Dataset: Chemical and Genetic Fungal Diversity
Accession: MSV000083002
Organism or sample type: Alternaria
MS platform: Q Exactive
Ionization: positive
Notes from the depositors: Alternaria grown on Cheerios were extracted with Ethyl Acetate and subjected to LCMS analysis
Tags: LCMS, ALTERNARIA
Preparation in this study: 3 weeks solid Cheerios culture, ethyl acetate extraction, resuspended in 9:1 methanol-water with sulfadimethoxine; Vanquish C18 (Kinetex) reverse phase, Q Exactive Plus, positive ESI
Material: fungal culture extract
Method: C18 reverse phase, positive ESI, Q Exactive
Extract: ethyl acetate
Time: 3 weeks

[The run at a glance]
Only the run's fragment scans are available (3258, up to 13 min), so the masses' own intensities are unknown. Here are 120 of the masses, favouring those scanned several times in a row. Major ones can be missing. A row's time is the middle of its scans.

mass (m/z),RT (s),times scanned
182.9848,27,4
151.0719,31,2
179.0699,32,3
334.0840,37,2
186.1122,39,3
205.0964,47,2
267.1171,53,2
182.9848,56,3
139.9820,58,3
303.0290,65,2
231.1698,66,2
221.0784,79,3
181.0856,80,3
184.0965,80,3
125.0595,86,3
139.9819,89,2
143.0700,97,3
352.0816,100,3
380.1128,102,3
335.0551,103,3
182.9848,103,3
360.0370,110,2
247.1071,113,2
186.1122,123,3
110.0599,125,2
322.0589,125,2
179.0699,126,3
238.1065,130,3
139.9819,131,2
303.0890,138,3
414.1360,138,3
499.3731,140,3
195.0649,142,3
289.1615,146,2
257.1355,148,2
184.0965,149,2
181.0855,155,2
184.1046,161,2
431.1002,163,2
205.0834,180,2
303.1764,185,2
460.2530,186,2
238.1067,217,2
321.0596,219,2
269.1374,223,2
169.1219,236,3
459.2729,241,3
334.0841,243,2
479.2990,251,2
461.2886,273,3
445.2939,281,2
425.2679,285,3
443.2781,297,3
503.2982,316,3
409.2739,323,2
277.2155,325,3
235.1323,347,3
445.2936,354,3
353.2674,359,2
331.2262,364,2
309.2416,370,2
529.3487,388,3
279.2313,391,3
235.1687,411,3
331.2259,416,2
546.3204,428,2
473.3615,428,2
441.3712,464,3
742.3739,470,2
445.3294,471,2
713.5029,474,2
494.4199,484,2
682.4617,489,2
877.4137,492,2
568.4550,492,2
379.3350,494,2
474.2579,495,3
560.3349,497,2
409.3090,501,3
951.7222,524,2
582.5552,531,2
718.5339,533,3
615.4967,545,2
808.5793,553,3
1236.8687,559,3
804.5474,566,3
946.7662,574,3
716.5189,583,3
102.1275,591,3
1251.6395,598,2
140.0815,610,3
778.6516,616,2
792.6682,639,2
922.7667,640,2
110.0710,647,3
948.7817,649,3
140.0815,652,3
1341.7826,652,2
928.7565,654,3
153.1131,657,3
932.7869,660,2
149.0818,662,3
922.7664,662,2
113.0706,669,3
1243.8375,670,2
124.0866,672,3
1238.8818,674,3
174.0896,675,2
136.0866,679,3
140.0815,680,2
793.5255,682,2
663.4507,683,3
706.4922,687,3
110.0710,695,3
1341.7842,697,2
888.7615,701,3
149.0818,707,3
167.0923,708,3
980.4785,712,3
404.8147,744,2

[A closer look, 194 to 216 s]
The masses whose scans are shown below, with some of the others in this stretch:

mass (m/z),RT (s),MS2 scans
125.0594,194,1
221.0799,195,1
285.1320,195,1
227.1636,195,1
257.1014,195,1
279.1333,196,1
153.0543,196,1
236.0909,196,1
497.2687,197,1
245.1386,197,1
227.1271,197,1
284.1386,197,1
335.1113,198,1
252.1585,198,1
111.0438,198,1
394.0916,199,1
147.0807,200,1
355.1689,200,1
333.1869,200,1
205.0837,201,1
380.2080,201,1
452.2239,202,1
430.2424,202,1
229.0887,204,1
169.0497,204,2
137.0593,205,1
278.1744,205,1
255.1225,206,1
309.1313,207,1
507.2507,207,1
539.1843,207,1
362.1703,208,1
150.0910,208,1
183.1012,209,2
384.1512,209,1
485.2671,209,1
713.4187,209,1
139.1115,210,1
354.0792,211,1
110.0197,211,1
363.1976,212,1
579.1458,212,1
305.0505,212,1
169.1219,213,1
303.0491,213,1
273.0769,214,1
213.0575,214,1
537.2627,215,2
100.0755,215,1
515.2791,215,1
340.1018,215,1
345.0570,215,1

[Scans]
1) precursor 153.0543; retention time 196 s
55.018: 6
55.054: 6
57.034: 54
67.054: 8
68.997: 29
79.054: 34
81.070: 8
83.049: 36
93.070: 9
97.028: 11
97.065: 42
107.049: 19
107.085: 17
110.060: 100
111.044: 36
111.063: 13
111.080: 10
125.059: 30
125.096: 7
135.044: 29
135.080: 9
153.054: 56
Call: Ion formula C8H9O3+; adduct and structure open. Confidence 1.00.
Fragment ions: 153.054: C8H9O3+ (precursor); 135.044: C8H7O2+ (loss of H2O); 125.059: C7H9O2+ (loss of CO); 111.044: C6H7O2+ (loss of C2H2O); 107.049: C7H7O+ (loss of CH2O2); 97.065: C6H9O+ (loss of C2O2); 97.028: C5H5O2+ (loss of C3H4O); 83.049: C5H7O+ (loss of C3H2O2); 81.070: C6H9+ (loss of C2O3); 79.054: C6H7+ (loss of C2H2O3); 68.997: C3HO2+ (loss of C5H8O); 67.054: C5H7+ (loss of C3H2O3); 57.034: C3H5O+ (loss of C5H4O2); 55.054: C4H7+ (loss of C4H2O3); 55.018: C3H3O+ (loss of C5H6O2)

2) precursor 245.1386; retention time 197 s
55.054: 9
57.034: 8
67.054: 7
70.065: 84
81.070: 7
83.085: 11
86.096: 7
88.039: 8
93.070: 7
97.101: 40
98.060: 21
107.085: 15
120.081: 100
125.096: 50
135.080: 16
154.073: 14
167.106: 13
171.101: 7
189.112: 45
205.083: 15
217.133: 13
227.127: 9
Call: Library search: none. Formula candidates: C13H17N4O+, score 0.17. Mass differences fit C6H10O5 to 83.085. By mass alone: 171.101 C9H15O3+, 125.096 C8H13O+, 120.081 C8H10N+, 107.085 C8H11+, 98.060 C5H8NO+, 97.101 C7H13+, 93.070 C7H9+, 86.096 C5H12N+, 83.085 C6H11+, 81.070 C6H9+, 70.065 C4H8N+, 67.054 C5H7+, 57.034 C3H5O+, 55.054 C4H7+.

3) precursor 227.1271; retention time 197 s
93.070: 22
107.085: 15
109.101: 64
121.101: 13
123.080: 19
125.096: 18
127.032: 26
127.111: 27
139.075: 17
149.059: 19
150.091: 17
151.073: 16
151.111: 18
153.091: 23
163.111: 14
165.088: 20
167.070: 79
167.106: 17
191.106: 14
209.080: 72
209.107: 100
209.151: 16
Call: Tentative composition C12H19O4+. Confidence 0.84.
Fragment ions: 191.106: C12H15O2+ (loss of 2 H2O); 167.106: C10H15O2+ (loss of C2H4O2); 167.070: C9H11O3+ (loss of C3H8O); 163.111: C11H15O+ (loss of CH2O2 + H2O); 153.091: C9H13O2+ (loss of C3H6O2); 151.111: C10H15O+ (loss of C2H4O3); 149.059: C9H9O2+; 139.075: C8H11O2+ (loss of C4H8O2); 127.111: C8H15O+; 125.096: C8H13O+; 123.080: C8H11O+; 121.101: C9H13+; 109.101: C8H13+; 107.085: C8H11+; 93.070: C7H9+
Candidates for C12H18O4 [M+H]+, with the chance of each: 0.14 C=C1CC(C(=O)OC)(C(=O)OCC)CC1C; 0.07 O=C1CCC(=O)OCC2CCCCC2CO1; 0.79 not listed

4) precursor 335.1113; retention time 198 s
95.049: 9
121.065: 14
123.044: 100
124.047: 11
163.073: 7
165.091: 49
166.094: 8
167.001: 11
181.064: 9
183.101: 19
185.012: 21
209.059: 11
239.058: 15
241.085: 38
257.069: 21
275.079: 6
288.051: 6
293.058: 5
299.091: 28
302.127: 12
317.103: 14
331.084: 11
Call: Tentative composition C17H19O7+. Confidence 0.53.
Fragment ions: 299.091: C17H15O5+ (loss of 2 H2O); 241.085: C15H13O3+ (loss of C2H6O4); 209.059: C14H9O2+; 183.101: C10H15O3+; 181.064: C13H9O+; 165.091: C10H13O2+; 123.044: C7H7O2+; 121.065: C8H9O+; 95.049: C6H7O+

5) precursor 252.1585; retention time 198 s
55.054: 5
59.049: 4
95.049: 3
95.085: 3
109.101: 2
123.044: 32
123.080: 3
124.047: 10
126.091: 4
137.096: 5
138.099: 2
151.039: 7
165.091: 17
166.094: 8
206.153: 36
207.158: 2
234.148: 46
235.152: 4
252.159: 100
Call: C14H22NO3+; most likely C14H21NO3 as [M+H]+. No structure assigned. Confidence 0.81.
Fragment ions: 252.159: C14H22NO3+ (precursor); 234.148: C14H20NO2+ (loss of H2O); 206.153: C13H20NO+ (loss of CH2O2); 165.091: C10H13O2+ (loss of C4H9NO); 151.039: C8H7O3+; 137.096: C9H13O+; 126.091: C7H12NO+; 123.080: C8H11O+; 123.044: C7H7O2+; 109.101: C8H13+; 95.085: C7H11+; 95.049: C6H7O+; 59.049: C3H7O+; 55.054: C4H7+

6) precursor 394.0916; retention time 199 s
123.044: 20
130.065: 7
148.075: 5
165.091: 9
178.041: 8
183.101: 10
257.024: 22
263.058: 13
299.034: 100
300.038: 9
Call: C15H22Cl2N3O5+; most likely C15H18Cl2N2O5 as [M+NH4]+. No structure assigned. Confidence 0.79.
Fragment ions: 299.034: C13H13Cl2N2O2+; 263.058: C13H12ClN2O2+; 257.024: C11H11Cl2N2O+; 183.101: C10H15O3+; 178.041: C10H9ClN+; 165.091: C10H13O2+; 148.075: C9H10NO+; 130.065: C9H8N+; 123.044: C7H7O2+
Candidates for C15H18Cl2N2O5 [M+NH4]+, with the chance of each: 0.20 CC(=O)Nc1ccc(C(O)C(COC(C)=O)NC(=O)C(Cl)Cl)cc1 (in silico); 0.80 not listed

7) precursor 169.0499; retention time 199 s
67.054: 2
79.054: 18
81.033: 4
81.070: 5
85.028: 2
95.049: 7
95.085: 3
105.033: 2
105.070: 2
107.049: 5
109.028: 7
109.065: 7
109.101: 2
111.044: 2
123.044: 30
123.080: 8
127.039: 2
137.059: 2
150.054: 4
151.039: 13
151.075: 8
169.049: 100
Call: C8H9O4+; most likely C8H8O4 as [M+H]+. No structure assigned. Confidence 0.82.
Fragment ions: 169.049: C8H9O4+ (precursor); 151.039: C8H7O3+ (loss of H2O); 127.039: C6H7O3+ (loss of C2H2O); 123.044: C7H7O2+ (loss of CH2O2); 111.044: C6H7O2+ (loss of C2H2O2); 109.028: C6H5O2+ (loss of C2H4O2); 107.049: C7H7O+ (loss of CH2O3); 105.033: C7H5O+ (loss of CH2O2 + H2O); 95.049: C6H7O+ (loss of C2H2O3); 85.028: C4H5O2+ (loss of C4H4O2); 81.070: C6H9+ (loss of C2O4); 81.033: C5H5O+ (loss of C3H4O3); 79.054: C6H7+ (loss of C2H2O4); 67.054: C5H7+
Candidates for C8H8O4 [M+H]+, with the chance of each: 0.10 Norcantharidin, O=C1OC(=O)C2C3CCC(O3)C12; 0.04 5,7,9-trioxatricyclo[6.3.0.02,6]undec-10-en-4-one, O=C1CC2C(O1)OC1OC=CC12; 0.86 not listed

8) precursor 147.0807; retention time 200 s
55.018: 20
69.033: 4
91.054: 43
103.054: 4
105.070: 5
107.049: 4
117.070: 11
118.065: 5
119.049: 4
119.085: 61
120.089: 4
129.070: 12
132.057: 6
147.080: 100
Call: Ion formula C10H11O+; adduct and structure open. Confidence 1.00.
Fragment ions: 147.080: C10H11O+ (precursor); 129.070: C10H9+ (loss of H2O); 119.085: C9H11+ (loss of CO); 119.049: C8H7O+ (loss of C2H4); 117.070: C9H9+ (loss of CH2O); 107.049: C7H7O+ (loss of C3H4); 105.070: C8H9+ (loss of C2H2O); 103.054: C8H7+ (loss of C2H4O); 91.054: C7H7+ (loss of C3H4O); 69.033: C4H5O+ (loss of C6H6); 55.018: C3H3O+ (loss of C7H8)

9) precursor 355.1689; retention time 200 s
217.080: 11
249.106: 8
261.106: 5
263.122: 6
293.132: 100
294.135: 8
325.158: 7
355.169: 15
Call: Tentative composition C12H24N6NaO5+. Confidence 0.67.
Fragment ions: 355.169: C12H24N6NaO5+ (precursor); 325.158: C11H22N6NaO4+ (loss of CH2O); 293.132: C10H18N6NaO3+ (loss of C2H6O2); 263.122: C9H16N6NaO2+ (loss of C3H8O3); 249.106: C8H14N6NaO2+; 217.080: C6H11N5O4+•
Candidates for C12H24N6O5 [M+Na]+, with the chance of each: 0.20 COCN(COC)c1nc(NCO)nc(N(COC)COC)n1; 0.15 COCNc1nc(N(CO)COC)nc(N(COC)COC)n1; 0.65 not listed

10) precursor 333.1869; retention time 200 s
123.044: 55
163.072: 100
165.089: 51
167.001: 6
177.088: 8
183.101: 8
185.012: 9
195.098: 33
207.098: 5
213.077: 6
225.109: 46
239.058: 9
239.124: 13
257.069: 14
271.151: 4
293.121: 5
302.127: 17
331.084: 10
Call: Tentatively COCNc1nc(N(CO)COC)nc(N(COC)COC)n1 or a related isomer (C12H24N6O5, [M+H]+). Confidence 0.51.
Fragment ions: 271.151: C10H19N6O3+ (loss of C2H6O2); 239.124: C9H15N6O2+; 177.088: C7H9N6+; 165.089: C8H11N3O+•; 163.072: C6H7N6+; 123.044: C7H7O2+

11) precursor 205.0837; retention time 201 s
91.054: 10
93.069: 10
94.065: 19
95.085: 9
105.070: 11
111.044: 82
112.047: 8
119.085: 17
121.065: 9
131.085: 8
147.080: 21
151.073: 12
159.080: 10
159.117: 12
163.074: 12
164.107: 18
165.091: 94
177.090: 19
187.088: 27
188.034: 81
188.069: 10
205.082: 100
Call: Tentative composition C10H14NaO3+. Another ion of the same compound would help confirm this. Confidence 0.72.
Fragment ions: 205.082: C10H14NaO3+ (precursor); 165.091: C10H13O2+ (loss of HNaO); 151.073: C7H12NaO2+ (loss of C3H2O); 147.080: C10H11O+; 131.085: C10H11+; 121.065: C8H9O+ (loss of C2H5NaO2); 119.085: C9H11+ (loss of CH3NaO3); 111.044: C6H7O2+ (loss of C4H7NaO); 105.070: C8H9+; 95.085: C7H11+; 93.069: C7H9+; 91.054: C7H7+

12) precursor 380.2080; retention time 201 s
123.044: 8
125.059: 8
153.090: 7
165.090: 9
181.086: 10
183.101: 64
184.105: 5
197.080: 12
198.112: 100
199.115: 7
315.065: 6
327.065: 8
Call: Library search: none. Formula candidates: C17H34NO6S+, score 0.24. By mass alone: 125.059 C7H9O2+, 123.044 C7H7O2+.

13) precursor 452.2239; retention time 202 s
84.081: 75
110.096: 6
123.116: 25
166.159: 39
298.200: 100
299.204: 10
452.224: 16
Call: [M+Na]+ of C21H35NO8; best candidate, uncertain: COC(=O)CCC(=O)OCCN1C(C)(C)CC(OC(=O)CCC(=O)OC)CC1(C)C. Confidence 0.52.
Fragment ions: 452.224: C21H35NNaO8+ (precursor); 298.200: C16H28NO4+; 166.159: C11H20N+; 123.116: C9H15+; 110.096: C7H12N+; 84.081: C5H10N+
Candidates for C21H35NO8 [M+Na]+, with the chance of each: 0.52 COC(=O)CCC(=O)OCCN1C(C)(C)CC(OC(=O)CCC(=O)OC)CC1(C)C; 0.48 not listed

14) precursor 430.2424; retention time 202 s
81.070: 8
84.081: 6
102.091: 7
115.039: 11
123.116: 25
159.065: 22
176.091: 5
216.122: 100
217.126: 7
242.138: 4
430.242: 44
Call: Elutes with scan 13, and the two masses fit one molecule, C21H35NO8, as [M+Na]+ there and [M+H]+ here. So this ion is probably C21H36NO8+.
Fragment ions: 430.242: C21H36NO8+ (precursor); 242.138: C12H20NO4+; 216.122: C10H18NO4+; 176.091: C7H14NO4+; 159.065: C7H11O4+; 123.116: C9H15+; 115.039: C5H7O3+; 102.091: C5H12NO+; 84.081: C5H10N+; 81.070: C6H9+

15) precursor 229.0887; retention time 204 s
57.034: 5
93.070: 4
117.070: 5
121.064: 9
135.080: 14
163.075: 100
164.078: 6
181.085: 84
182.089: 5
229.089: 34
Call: C11H17O3S+; most likely C11H16O3S as [M+H]+. No structure assigned. Confidence 0.86.
Fragment ions: 229.089: C11H17O3S+ (precursor); 181.085: C10H13O3+ (loss of CH4S); 163.075: C10H11O2+; 135.080: C9H11O+ (loss of C2H6O2S); 121.064: C8H9O+; 117.070: C9H9+; 93.070: C7H9+; 57.034: C3H5O+

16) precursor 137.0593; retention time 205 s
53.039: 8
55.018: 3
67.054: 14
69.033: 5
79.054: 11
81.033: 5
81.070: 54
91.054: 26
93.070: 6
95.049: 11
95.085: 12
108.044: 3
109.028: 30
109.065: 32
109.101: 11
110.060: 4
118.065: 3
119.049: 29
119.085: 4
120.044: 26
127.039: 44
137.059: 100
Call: Ion formula C8H9O2+; adduct and structure open. Confidence 1.00.
Fragment ions: 137.059: C8H9O2+ (precursor); 119.049: C8H7O+ (loss of H2O); 109.065: C7H9O+ (loss of CO); 109.028: C6H5O2+ (loss of C2H4); 95.049: C6H7O+ (loss of C2H2O); 93.070: C7H9+ (loss of CO2); 91.054: C7H7+ (loss of CH2O2); 81.070: C6H9+ (loss of C2O2); 81.033: C5H5O+ (loss of C3H4O); 79.054: C6H7+ (loss of C2H2O2); 69.033: C4H5O+ (loss of C4H4O); 67.054: C5H7+ (loss of C3H2O2); 55.018: C3H3O+ (loss of C5H6O); 53.039: C4H5+ (loss of C4H4O2)
Candidates for C8H10O3 [M+H-H2O]+, with the chance of each: 0.12 Hydroxytyrosol, OCCc1ccc(O)c(O)c1; 0.88 not listed

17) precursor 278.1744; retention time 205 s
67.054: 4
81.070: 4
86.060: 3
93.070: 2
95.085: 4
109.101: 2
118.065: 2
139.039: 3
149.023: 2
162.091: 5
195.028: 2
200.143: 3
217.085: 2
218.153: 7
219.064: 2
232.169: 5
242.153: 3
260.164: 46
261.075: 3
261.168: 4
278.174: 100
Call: C16H24NO3+; most likely C16H23NO3 as [M+H]+. No structure assigned. Confidence 0.75.
Fragment ions: 278.174: C16H24NO3+ (precursor); 260.164: C16H22NO2+ (loss of H2O); 242.153: C16H20NO+ (loss of 2 H2O); 232.169: C15H22NO+ (loss of CH2O2); 218.153: C14H20NO+ (loss of C2H4O2); 200.143: C14H18N+ (loss of C2H6O3); 162.091: C10H12NO+; 149.023: C8H5O3+; 139.039: C7H7O3+; 118.065: C8H8N+; 109.101: C8H13+; 95.085: C7H11+; 93.070: C7H9+; 86.060: C4H8NO+; 81.070: C6H9+; 67.054: C5H7+

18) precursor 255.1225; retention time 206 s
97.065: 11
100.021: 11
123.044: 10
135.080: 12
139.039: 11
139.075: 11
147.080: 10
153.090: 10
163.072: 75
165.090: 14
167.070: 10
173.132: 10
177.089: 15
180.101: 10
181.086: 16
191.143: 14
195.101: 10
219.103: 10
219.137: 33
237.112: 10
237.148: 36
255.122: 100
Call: C13H19O5+; most likely C13H18O5 as [M+H]+. No structure assigned.

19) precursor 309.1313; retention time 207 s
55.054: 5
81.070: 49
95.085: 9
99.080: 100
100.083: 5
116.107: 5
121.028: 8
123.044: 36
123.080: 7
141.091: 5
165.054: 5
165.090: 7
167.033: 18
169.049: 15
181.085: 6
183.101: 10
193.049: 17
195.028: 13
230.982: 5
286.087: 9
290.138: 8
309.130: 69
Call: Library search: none. Formula candidates: C16H21O6+, score 0.23. By mass alone: 169.049 C8H9O4+, 141.091 C8H13O2+, 123.080 C8H11O+, 123.044 C7H7O2+, 99.080 C6H11O+, 95.085 C7H11+, 81.070 C6H9+.

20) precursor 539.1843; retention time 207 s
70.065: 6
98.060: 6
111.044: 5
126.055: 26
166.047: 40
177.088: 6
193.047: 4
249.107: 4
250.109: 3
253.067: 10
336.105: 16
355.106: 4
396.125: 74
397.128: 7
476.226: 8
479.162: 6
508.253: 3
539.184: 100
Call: Tentative composition C22H32N2NaO12+. Confidence 0.69.
Fragment ions: 539.184: C22H32N2NaO12+ (precursor); 479.162: C20H28N2NaO10+ (loss of C2H4O2); 396.125: C16H23NNaO9+; 336.105: C14H19NNaO7+; 253.067: C10H14NaO6+; 249.107: C9H17N2O6+; 193.047: C8H10NaO4+; 177.088: C9H14NaO2+; 166.047: C6H9NNaO3+; 126.055: C6H8NO2+; 111.044: C6H7O2+; 98.060: C5H8NO+; 70.065: C4H8N+
Candidates for C22H32N2O12 [M+Na]+, with the chance of each: 0.04 CC(=O)OC(COC(=O)CN1CCCC1=O)C(O)C(O)C(COC(=O)CN1CCCC1=O)OC(C)=O (in silico); 0.04 CC(=O)OCC(OC(=O)CN1CCCC1=O)C(O)C(O)C(COC(C)=O)OC(=O)CN1CCCC1=O (in silico); 0.03 CC(=O)OCC(OC(=O)C1CCCN1C=O)C(O)C(O)C(COC(C)=O)OC(=O)C1CCCN1C=O (in silico); 0.89 not listed

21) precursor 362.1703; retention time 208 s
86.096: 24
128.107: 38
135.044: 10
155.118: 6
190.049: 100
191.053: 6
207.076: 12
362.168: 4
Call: Tentative composition C18H24N3O5+. Confidence 0.51.
Fragment ions: 362.168: C18H24N3O5+ (precursor); 207.076: C10H11N2O3+; 190.049: C10H8NO3+; 155.118: C8H15N2O+; 135.044: C8H7O2+; 128.107: C7H14NO+; 86.096: C5H12N+

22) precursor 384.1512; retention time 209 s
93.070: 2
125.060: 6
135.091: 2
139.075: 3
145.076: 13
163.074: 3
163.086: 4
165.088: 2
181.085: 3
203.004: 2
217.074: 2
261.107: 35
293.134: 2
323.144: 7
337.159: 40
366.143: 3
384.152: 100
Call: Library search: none. Formula candidates: C18H21F3N3O3+, score 0.16. By mass alone: 145.076 C9H9N2+, 139.075 C8H11O2+, 125.060 C7H9O2+.

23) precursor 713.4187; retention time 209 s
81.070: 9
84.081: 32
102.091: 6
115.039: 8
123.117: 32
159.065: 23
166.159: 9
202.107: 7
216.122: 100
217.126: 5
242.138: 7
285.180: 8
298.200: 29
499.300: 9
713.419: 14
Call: Tentative composition C36H61N2O12+. Confidence 0.67.
Fragment ions: 713.419: C36H61N2O12+ (precursor); 499.300: C25H43N2O8+; 298.200: C16H28NO4+; 285.180: C14H25N2O4+; 242.138: C12H20NO4+; 216.122: C10H18NO4+; 202.107: C9H16NO4+; 166.159: C11H20N+; 159.065: C7H11O4+; 123.117: C9H15+; 115.039: C5H7O3+; 102.091: C5H12NO+; 84.081: C5H10N+; 81.070: C6H9+

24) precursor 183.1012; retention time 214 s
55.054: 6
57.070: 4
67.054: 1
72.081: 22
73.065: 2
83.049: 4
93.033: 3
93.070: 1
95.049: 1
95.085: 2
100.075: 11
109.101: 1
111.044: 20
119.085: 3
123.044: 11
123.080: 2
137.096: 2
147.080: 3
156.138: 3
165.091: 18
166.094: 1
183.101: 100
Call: C10H15O3+; most likely C10H14O3 as [M+H]+. No structure assigned. Confidence 0.93.
Fragment ions: 183.101: C10H15O3+ (precursor); 165.091: C10H13O2+ (loss of H2O); 147.080: C10H11O+ (loss of 2 H2O); 137.096: C9H13O+ (loss of CH2O2); 123.080: C8H11O+ (loss of C2H4O2); 123.044: C7H7O2+ (loss of C3H8O); 119.085: C9H11+ (loss of CH2O2 + H2O); 111.044: C6H7O2+ (loss of C4H8O); 109.101: C8H13+ (loss of C2H2O3); 95.085: C7H11+ (loss of C3H4O3); 95.049: C6H7O+ (loss of C4H8O2); 93.070: C7H9+ (loss of C3H6O3); 93.033: C6H5O+ (loss of C4H10O2); 83.049: C5H7O+; 73.065: C4H9O+; 67.054: C5H7+; 57.070: C4H9+; 55.054: C4H7+

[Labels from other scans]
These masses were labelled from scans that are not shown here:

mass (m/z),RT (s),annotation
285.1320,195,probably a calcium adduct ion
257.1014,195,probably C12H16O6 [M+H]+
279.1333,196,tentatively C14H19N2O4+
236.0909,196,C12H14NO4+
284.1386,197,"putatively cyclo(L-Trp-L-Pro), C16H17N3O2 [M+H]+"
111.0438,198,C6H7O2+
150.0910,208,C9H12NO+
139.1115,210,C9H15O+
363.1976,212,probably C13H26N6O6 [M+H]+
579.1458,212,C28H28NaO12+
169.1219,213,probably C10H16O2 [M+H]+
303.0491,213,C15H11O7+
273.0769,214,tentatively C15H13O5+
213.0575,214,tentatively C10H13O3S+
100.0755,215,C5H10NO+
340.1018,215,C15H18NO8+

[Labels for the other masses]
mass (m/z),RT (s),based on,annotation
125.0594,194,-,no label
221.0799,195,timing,probably [M+H-2H2O]+ of the molecule that gives 257.1014 (C12H16O6)
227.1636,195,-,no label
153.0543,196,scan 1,C8H9O3+
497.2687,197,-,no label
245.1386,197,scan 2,no label
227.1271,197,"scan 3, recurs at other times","tentatively C12H19O4+ (perhaps background, or a peak's tail)"
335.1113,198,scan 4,tentatively C17H19O7+
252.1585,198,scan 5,probably C14H21NO3 [M+H]+
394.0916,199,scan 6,probably C15H18Cl2N2O5 [M+NH4]+
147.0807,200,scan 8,C10H11O+
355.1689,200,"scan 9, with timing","probably [M+Na]+ of the molecule that gives 333.1869 (tentatively COCNc1nc(N(CO)COC)nc(N(COC)COC)n1 or an isomer), usually a lab contaminant"
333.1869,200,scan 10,"tentatively COCNc1nc(N(CO)COC)nc(N(COC)COC)n1 or an isomer, C12H24N6O5 [M+H]+, usually a lab contaminant"
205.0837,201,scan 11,tentatively C10H14NaO3+
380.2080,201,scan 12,no label
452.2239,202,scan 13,"tentatively COC(=O)CCC(=O)OCCN1C(C)(C)CC(OC(=O)CCC(=O)OC)CC1(C)C, C21H35NO8 [M+Na]+, usually a lab contaminant"
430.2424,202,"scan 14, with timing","probably [M+H]+ of the molecule that gives 452.2239 (C21H35NO8), usually a lab contaminant"
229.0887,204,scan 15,probably C11H16O3S [M+H]+
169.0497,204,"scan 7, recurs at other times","probably C8H8O4 [M+H]+ (perhaps background, or a peak's tail)"
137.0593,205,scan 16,C8H9O2+
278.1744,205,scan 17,probably C16H23NO3 [M+H]+
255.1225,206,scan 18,probably C13H18O5 [M+H]+
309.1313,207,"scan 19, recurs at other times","no label (perhaps background, or a peak's tail)"
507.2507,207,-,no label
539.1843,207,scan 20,tentatively C22H32N2NaO12+
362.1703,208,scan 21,tentatively C18H24N3O5+
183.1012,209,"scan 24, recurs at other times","probably C10H14O3 [M+H]+ (perhaps background, or a peak's tail)"
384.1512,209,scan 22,no label
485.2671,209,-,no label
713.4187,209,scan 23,tentatively C36H61N2O12+
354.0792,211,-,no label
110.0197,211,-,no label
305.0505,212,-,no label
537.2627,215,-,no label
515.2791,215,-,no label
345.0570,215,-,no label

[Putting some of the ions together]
- At 195 s, 2 masses probably come from one molecule, C12H16O6: 257.1014 [M+H]+ and 221.0799 [M+H-2H2O]+.
- At 200 s, 2 masses probably come from one molecule, tentatively COCNc1nc(N(CO)COC)nc(N(COC)COC)n1 or an isomer (C12H24N6O5), usually a lab contaminant: 333.1869 [M+H]+ and 355.1689 [M+Na]+.
- At 202 s, 2 masses probably come from one molecule, tentatively COC(=O)CCC(=O)OCCN1C(C)(C)CC(OC(=O)CCC(=O)OC)CC1(C)C (C21H35NO8), usually a lab contaminant: 452.2239 [M+Na]+ and 430.2424 [M+H]+.